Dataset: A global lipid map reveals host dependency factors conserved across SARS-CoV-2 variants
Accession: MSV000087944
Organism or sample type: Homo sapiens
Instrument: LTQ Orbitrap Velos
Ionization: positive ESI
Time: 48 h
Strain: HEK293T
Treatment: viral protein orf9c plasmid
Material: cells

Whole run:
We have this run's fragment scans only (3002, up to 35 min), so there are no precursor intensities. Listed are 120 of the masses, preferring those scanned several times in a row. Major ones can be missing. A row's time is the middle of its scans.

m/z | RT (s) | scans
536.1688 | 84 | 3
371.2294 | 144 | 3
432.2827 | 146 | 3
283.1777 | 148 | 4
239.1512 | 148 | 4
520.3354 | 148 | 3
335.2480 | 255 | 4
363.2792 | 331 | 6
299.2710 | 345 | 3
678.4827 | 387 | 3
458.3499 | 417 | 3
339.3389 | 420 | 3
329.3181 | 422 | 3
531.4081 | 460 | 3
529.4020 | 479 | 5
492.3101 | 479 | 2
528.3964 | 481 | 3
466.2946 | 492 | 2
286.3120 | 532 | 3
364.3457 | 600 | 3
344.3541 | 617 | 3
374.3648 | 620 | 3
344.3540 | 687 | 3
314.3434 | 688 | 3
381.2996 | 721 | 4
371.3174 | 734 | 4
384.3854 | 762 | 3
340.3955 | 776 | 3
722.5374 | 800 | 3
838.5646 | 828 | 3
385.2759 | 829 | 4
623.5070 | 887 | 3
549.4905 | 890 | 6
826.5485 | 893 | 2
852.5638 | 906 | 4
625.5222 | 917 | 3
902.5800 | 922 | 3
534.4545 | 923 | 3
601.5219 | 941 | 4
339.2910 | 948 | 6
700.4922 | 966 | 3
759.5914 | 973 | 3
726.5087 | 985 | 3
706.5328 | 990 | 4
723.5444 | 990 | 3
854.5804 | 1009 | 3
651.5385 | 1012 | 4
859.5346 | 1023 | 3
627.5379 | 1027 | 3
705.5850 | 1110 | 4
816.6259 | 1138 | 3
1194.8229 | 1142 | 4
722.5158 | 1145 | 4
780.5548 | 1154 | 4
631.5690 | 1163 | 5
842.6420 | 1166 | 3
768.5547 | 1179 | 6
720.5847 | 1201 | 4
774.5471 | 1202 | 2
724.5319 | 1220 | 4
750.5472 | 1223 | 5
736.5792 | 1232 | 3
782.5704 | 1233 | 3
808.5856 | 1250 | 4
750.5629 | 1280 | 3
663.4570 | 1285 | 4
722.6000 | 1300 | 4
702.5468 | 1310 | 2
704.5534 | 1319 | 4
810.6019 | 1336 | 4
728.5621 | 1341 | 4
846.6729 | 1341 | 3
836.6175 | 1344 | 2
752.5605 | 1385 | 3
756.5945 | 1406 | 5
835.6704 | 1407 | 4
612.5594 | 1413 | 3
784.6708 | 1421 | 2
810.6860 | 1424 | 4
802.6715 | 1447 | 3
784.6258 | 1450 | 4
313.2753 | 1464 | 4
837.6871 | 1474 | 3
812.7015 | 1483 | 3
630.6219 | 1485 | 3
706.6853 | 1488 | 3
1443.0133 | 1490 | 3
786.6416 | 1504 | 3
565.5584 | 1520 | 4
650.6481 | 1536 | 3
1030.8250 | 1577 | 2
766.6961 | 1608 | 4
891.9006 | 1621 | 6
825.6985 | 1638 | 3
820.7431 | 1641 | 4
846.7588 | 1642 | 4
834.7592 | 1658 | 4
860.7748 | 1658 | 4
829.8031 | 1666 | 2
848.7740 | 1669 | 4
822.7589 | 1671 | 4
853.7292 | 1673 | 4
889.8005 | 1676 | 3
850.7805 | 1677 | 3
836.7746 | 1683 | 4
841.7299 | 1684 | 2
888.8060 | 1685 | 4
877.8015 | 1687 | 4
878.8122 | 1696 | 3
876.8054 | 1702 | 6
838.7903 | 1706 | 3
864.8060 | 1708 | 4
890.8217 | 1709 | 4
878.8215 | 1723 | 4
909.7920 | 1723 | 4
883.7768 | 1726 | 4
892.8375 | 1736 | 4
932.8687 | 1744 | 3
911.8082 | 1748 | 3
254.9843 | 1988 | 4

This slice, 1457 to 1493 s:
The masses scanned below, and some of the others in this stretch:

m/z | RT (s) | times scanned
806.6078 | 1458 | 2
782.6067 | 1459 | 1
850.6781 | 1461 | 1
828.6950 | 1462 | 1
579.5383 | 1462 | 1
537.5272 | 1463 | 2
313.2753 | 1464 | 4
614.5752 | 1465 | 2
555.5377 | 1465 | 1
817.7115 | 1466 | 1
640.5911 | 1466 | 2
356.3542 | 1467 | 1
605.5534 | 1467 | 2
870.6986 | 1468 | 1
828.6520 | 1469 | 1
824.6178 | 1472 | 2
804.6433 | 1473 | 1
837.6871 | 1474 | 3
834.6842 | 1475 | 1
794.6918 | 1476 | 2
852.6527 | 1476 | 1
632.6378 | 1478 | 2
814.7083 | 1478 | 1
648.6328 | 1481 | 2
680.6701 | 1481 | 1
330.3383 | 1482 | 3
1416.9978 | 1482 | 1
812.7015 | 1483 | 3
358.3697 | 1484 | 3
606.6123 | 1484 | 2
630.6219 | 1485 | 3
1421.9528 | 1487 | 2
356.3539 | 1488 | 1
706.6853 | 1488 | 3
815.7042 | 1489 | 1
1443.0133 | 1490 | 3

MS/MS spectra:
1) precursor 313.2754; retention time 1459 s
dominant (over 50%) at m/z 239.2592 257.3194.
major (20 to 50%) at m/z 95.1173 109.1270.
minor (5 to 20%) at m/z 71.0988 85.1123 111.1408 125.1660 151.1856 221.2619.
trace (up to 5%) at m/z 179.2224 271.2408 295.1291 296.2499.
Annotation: Ion formula C19H37O3+; adduct and structure open. This scan alone may not settle the call. Much of the strong signal is not assigned to this ion.

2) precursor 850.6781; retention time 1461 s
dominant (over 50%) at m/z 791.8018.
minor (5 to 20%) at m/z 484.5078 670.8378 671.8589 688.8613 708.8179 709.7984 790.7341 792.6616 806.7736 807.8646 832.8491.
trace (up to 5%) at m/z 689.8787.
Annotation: Tentative composition C48H93NNaO9+. Another ion of the same compound would help confirm this.

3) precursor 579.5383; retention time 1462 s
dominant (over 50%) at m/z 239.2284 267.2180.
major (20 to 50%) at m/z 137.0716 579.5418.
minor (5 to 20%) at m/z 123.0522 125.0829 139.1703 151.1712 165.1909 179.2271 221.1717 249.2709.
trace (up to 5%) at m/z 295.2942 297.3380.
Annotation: Ion formula C37H71O4+; adduct and structure open. This scan alone may not settle the call. Much of the strong signal is not assigned to this ion.

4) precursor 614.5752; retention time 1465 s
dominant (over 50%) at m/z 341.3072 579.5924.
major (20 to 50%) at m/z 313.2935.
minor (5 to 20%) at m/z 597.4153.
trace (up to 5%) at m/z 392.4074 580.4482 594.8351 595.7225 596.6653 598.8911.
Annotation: Tentative composition C37H76NO5+. This scan alone may not settle the call. Much of the strong signal is not assigned to this ion.

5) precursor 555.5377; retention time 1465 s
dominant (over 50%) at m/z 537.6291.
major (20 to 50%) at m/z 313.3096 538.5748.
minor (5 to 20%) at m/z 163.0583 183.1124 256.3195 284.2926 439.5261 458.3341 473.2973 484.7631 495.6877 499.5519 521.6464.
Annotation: Tentative composition C35H71O4+. Another ion of the same compound would help confirm this. Much of the strong signal is not assigned to this ion.

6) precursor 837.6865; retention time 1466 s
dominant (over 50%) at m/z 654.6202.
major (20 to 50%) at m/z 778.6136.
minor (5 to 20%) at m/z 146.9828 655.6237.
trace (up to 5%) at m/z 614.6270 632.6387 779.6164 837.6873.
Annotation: Probably SM 42:1;O2, C47H95N2O6P, as [M+Na]+.
Peak formulas, by exact mass:
146.9828 C2H5NaO4P+
778.6136 C44H86NNaO6P+
837.6873 precursor

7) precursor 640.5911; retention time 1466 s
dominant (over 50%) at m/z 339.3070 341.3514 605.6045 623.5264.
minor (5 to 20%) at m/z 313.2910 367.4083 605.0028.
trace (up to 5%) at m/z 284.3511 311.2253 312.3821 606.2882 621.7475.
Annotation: Ion formula C39H78NO5+; adduct and structure open. This scan alone may not settle the call. Much of the strong signal is not assigned to this ion.

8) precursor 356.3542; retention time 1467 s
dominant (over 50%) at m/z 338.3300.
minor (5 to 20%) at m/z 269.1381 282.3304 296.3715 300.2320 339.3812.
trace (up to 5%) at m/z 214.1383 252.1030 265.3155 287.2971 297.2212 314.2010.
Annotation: Ion formula C22H46NO2+; adduct and structure open. Much of the strong signal is not assigned to this ion.

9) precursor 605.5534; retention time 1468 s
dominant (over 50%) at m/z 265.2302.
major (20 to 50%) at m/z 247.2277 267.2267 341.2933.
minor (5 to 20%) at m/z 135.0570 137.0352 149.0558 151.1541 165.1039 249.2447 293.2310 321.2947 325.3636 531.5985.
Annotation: Ion formula C39H73O4+; adduct and structure open. This scan alone may not settle the call. Much of the strong signal is not assigned to this ion.

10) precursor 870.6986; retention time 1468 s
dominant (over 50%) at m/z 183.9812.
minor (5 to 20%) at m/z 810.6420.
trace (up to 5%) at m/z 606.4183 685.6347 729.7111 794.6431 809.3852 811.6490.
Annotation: Tentatively the lipid PC 42:2 (C50H97NO8P, [M]+).
Peak formulas, by exact mass:
810.6420 C47H89NO7P+

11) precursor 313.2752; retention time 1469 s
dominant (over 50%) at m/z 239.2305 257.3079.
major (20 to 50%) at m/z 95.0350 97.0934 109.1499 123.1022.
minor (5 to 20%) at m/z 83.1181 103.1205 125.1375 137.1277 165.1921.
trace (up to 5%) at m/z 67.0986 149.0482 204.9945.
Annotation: Ion formula C19H37O3+; adduct and structure open. This scan alone may not settle the call. Much of the strong signal is not assigned to this ion.

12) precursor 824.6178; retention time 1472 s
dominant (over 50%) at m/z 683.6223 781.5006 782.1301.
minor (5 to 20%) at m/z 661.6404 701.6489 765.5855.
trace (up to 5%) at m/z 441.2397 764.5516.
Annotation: Ion formula C45H88NNaO8P+; adduct and structure open. This scan alone may not settle the call. Much of the strong signal is not assigned to this ion.

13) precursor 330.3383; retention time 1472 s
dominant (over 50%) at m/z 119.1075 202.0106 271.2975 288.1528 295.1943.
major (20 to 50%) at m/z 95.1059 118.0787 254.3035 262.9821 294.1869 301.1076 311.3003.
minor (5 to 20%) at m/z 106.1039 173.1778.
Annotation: Tentative composition C20H44NO2+.

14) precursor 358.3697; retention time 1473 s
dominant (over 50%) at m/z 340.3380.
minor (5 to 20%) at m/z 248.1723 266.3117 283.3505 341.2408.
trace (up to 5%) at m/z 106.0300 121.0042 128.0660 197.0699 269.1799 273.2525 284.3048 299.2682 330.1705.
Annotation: Tentative composition C22H48NO2+.

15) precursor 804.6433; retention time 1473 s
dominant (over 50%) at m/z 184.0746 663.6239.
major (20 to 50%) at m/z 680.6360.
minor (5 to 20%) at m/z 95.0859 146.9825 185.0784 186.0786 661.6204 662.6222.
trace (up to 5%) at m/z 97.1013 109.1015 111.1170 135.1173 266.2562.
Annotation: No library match. No confident formula. Neutral losses: C2H8NO4P to 663.6239. By mass alone: 95.0859 C7H11+.

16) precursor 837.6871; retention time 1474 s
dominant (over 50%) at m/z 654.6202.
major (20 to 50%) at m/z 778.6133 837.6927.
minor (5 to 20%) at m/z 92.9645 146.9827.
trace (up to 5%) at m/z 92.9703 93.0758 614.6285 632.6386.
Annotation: Probably SM 42:1;O2, C47H95N2O6P, as [M+Na]+.
Peak formulas, by exact mass:
146.9827 C2H5NaO4P+
778.6133 C44H86NNaO6P+
837.6927 precursor

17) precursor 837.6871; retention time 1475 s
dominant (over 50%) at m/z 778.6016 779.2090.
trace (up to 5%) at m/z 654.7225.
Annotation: Ion formula C47H95N2NaO6P+; adduct and structure open. This scan alone may not settle the call.

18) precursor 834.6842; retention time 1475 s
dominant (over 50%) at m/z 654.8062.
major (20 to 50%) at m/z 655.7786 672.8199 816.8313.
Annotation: Ion formula C48H93NNaO8+; adduct and structure open. Another ion of the same compound would help confirm this.

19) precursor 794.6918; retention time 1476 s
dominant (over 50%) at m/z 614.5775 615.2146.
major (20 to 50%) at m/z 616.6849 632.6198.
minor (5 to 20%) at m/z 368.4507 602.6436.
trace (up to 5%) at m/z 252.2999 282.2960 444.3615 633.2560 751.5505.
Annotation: Ion formula C48H92NO7+; adduct and structure open. This scan alone may not settle the call.

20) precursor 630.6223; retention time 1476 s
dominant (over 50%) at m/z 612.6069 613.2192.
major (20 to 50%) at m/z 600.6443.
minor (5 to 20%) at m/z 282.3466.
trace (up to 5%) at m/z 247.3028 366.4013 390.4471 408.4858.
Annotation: Tentative composition C42H80NO2+. This scan alone may not settle the call. Much of the strong signal is not assigned to this ion.

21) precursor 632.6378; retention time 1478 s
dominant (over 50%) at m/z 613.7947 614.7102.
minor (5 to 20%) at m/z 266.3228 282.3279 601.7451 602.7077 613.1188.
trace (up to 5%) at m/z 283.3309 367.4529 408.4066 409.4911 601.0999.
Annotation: Ion formula C42H82NO2+; adduct and structure open. This scan alone may not settle the call. Much of the strong signal is not assigned to this ion.

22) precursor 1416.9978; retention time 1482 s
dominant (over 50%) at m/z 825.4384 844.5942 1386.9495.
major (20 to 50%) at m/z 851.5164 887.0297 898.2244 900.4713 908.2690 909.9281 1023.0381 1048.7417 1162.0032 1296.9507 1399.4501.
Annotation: Tentative composition C77H144NO17P2+.

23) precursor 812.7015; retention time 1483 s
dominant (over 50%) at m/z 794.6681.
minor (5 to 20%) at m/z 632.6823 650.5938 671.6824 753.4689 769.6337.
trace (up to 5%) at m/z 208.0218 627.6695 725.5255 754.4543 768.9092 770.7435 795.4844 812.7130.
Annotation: Tentative composition C48H94NO8+.
Peak formulas, by exact mass:
794.6681 C48H90O8+•

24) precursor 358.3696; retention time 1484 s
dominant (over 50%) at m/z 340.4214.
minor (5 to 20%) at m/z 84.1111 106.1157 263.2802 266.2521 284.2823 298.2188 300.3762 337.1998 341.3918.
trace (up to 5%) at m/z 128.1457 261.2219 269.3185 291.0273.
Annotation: Tentative composition C22H48NO2+.

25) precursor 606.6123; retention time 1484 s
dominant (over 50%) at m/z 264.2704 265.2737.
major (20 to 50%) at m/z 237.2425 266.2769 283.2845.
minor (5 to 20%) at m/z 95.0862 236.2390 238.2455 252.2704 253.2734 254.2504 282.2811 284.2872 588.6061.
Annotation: Tentative composition C40H78NO2+. The selected precursor is its M+2 isotope peak.

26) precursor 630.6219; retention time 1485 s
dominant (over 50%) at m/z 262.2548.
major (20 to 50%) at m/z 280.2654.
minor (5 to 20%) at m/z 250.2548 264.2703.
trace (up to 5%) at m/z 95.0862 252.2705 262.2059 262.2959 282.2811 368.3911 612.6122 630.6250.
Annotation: Tentatively the lipid Cer 42:2;O2 (C42H81NO3, [M+H-H2O]+).
Peak formulas, by exact mass:
250.2548 C17H32N+
262.2548 C18H32N+
264.2703 C18H34N+
280.2654 C18H34NO+
282.2811 C18H36NO+
630.6250 precursor

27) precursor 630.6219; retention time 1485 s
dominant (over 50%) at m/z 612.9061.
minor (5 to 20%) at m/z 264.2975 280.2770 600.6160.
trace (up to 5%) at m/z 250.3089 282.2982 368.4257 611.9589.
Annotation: Reads as inorganic or metal-containing ion.

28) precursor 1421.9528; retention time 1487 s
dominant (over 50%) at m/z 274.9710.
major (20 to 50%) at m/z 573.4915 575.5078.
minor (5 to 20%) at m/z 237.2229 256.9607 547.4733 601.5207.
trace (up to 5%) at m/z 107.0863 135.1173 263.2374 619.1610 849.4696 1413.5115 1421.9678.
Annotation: Tentatively the lipid CL 68:5 (C77H140O17P2, [M+Na]+). Another ion of the same compound would help confirm this.
Peak formulas, by exact mass:
107.0863 C8H11+
135.1173 C10H15+
237.2229 C16H29O+
256.9607 C3H8NaO8P2+
274.9710 C3H10NaO9P2+
1421.9678 precursor

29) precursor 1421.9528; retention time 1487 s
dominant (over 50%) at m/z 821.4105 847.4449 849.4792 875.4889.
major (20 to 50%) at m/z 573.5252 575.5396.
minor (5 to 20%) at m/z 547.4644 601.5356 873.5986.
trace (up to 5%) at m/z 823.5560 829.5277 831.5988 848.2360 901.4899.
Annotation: Tentative composition C77H140NaO17P2+. Another ion of the same compound would help confirm this. Much of the strong signal is not assigned to this ion.

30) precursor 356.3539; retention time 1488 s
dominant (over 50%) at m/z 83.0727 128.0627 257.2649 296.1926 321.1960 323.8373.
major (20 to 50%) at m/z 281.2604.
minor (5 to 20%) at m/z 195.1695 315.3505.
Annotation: Tentative composition C22H46NO2+. Much of the strong signal is not assigned to this ion.

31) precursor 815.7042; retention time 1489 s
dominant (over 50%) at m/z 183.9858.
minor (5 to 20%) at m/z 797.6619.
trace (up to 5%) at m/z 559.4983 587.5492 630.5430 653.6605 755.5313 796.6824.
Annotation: Ion formula C47H96N2O6P+; adduct and structure open. This scan alone may not settle the call. Much of the strong signal is not assigned to this ion.

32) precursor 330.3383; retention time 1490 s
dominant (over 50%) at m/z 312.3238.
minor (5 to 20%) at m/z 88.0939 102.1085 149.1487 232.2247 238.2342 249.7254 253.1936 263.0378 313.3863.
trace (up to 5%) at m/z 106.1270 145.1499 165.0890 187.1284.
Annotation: Tentative composition C20H44NO2+.

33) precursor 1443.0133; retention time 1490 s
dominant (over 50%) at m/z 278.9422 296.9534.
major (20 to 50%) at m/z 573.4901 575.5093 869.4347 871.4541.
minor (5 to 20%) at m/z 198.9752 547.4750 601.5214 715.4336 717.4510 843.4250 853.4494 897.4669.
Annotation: Tentative composition C79H146NO17P2+. Much of the strong signal is not assigned to this ion.

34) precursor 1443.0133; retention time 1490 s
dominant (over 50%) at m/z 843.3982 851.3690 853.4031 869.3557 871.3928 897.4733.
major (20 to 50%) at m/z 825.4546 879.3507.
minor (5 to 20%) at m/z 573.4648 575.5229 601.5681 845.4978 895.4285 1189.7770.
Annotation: Tentative composition C79H146NO17P2+. Much of the strong signal is not assigned to this ion.

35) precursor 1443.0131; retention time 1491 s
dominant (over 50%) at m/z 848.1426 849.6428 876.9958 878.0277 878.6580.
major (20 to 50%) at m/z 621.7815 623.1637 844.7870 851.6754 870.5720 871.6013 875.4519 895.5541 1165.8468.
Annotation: Tentative composition C79H146NO17P2+. Much of the strong signal is not assigned to this ion.

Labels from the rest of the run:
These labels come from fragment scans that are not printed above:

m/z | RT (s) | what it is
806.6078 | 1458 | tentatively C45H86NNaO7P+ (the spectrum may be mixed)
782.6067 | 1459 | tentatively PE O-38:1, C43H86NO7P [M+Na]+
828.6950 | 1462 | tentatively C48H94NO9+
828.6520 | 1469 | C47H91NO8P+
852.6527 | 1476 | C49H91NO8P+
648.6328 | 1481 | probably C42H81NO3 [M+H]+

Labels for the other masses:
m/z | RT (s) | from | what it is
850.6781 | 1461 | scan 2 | tentatively C48H93NNaO9+
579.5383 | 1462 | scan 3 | probably C37H71O4+ (the spectrum may be mixed)
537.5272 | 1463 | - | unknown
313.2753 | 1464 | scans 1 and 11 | probably C19H37O3+ (the spectrum may be mixed)
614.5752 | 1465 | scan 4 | tentatively C37H76NO5+ (the spectrum may be mixed)
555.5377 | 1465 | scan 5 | tentatively C35H71O4+ (the spectrum may be mixed)
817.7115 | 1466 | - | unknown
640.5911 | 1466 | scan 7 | probably C39H78NO5+ (the spectrum may be mixed)
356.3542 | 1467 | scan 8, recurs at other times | probably C22H46NO2+ (the spectrum may be mixed) (perhaps background, or a peak's tail)
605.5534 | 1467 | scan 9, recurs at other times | probably C39H73O4+ (the spectrum may be mixed) (perhaps background, or a peak's tail)
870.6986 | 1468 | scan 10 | tentatively PC 42:2, C50H97NO8P [M]+
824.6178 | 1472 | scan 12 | probably C45H88NNaO8P+ (the spectrum may be mixed)
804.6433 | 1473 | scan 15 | unknown
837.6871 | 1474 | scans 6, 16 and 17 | likely SM 42:1;O2, C47H95N2O6P [M+Na]+
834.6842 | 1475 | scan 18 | probably C48H93NNaO8+
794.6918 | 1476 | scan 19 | probably C48H92NO7+
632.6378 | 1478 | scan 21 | probably C42H82NO2+ (the spectrum may be mixed)
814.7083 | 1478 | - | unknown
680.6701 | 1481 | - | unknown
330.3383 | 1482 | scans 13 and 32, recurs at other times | tentatively C20H44NO2+ (perhaps background, or a peak's tail)
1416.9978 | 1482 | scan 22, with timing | probably [M+NH4]+ of the molecule that gives 1421.9528 (tentatively CL 68:5)
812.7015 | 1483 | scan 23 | tentatively C48H94NO8+
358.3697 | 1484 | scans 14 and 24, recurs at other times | tentatively C22H48NO2+ (perhaps background, or a peak's tail)
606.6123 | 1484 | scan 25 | perhaps an isotope peak of C40H78NO2+
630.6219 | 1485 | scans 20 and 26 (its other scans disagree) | tentatively Cer 42:2;O2, C42H81NO3 [M+H-H2O]+
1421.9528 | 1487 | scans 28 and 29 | tentatively CL 68:5, C77H140O17P2 [M+Na]+
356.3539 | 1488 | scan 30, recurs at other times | tentatively C22H46NO2+ (the spectrum may be mixed) (perhaps background, or a peak's tail)
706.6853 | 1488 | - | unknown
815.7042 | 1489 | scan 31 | probably C47H96N2O6P+ (the spectrum may be mixed)
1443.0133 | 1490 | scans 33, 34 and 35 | tentatively C79H146NO17P2+ (the spectrum may be mixed)

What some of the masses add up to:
- At 1487 s, 2 masses probably come from one molecule, tentatively CL 68:5 (C77H140O17P2): 1421.9528 [M+Na]+ and 1416.9978 [M+NH4]+.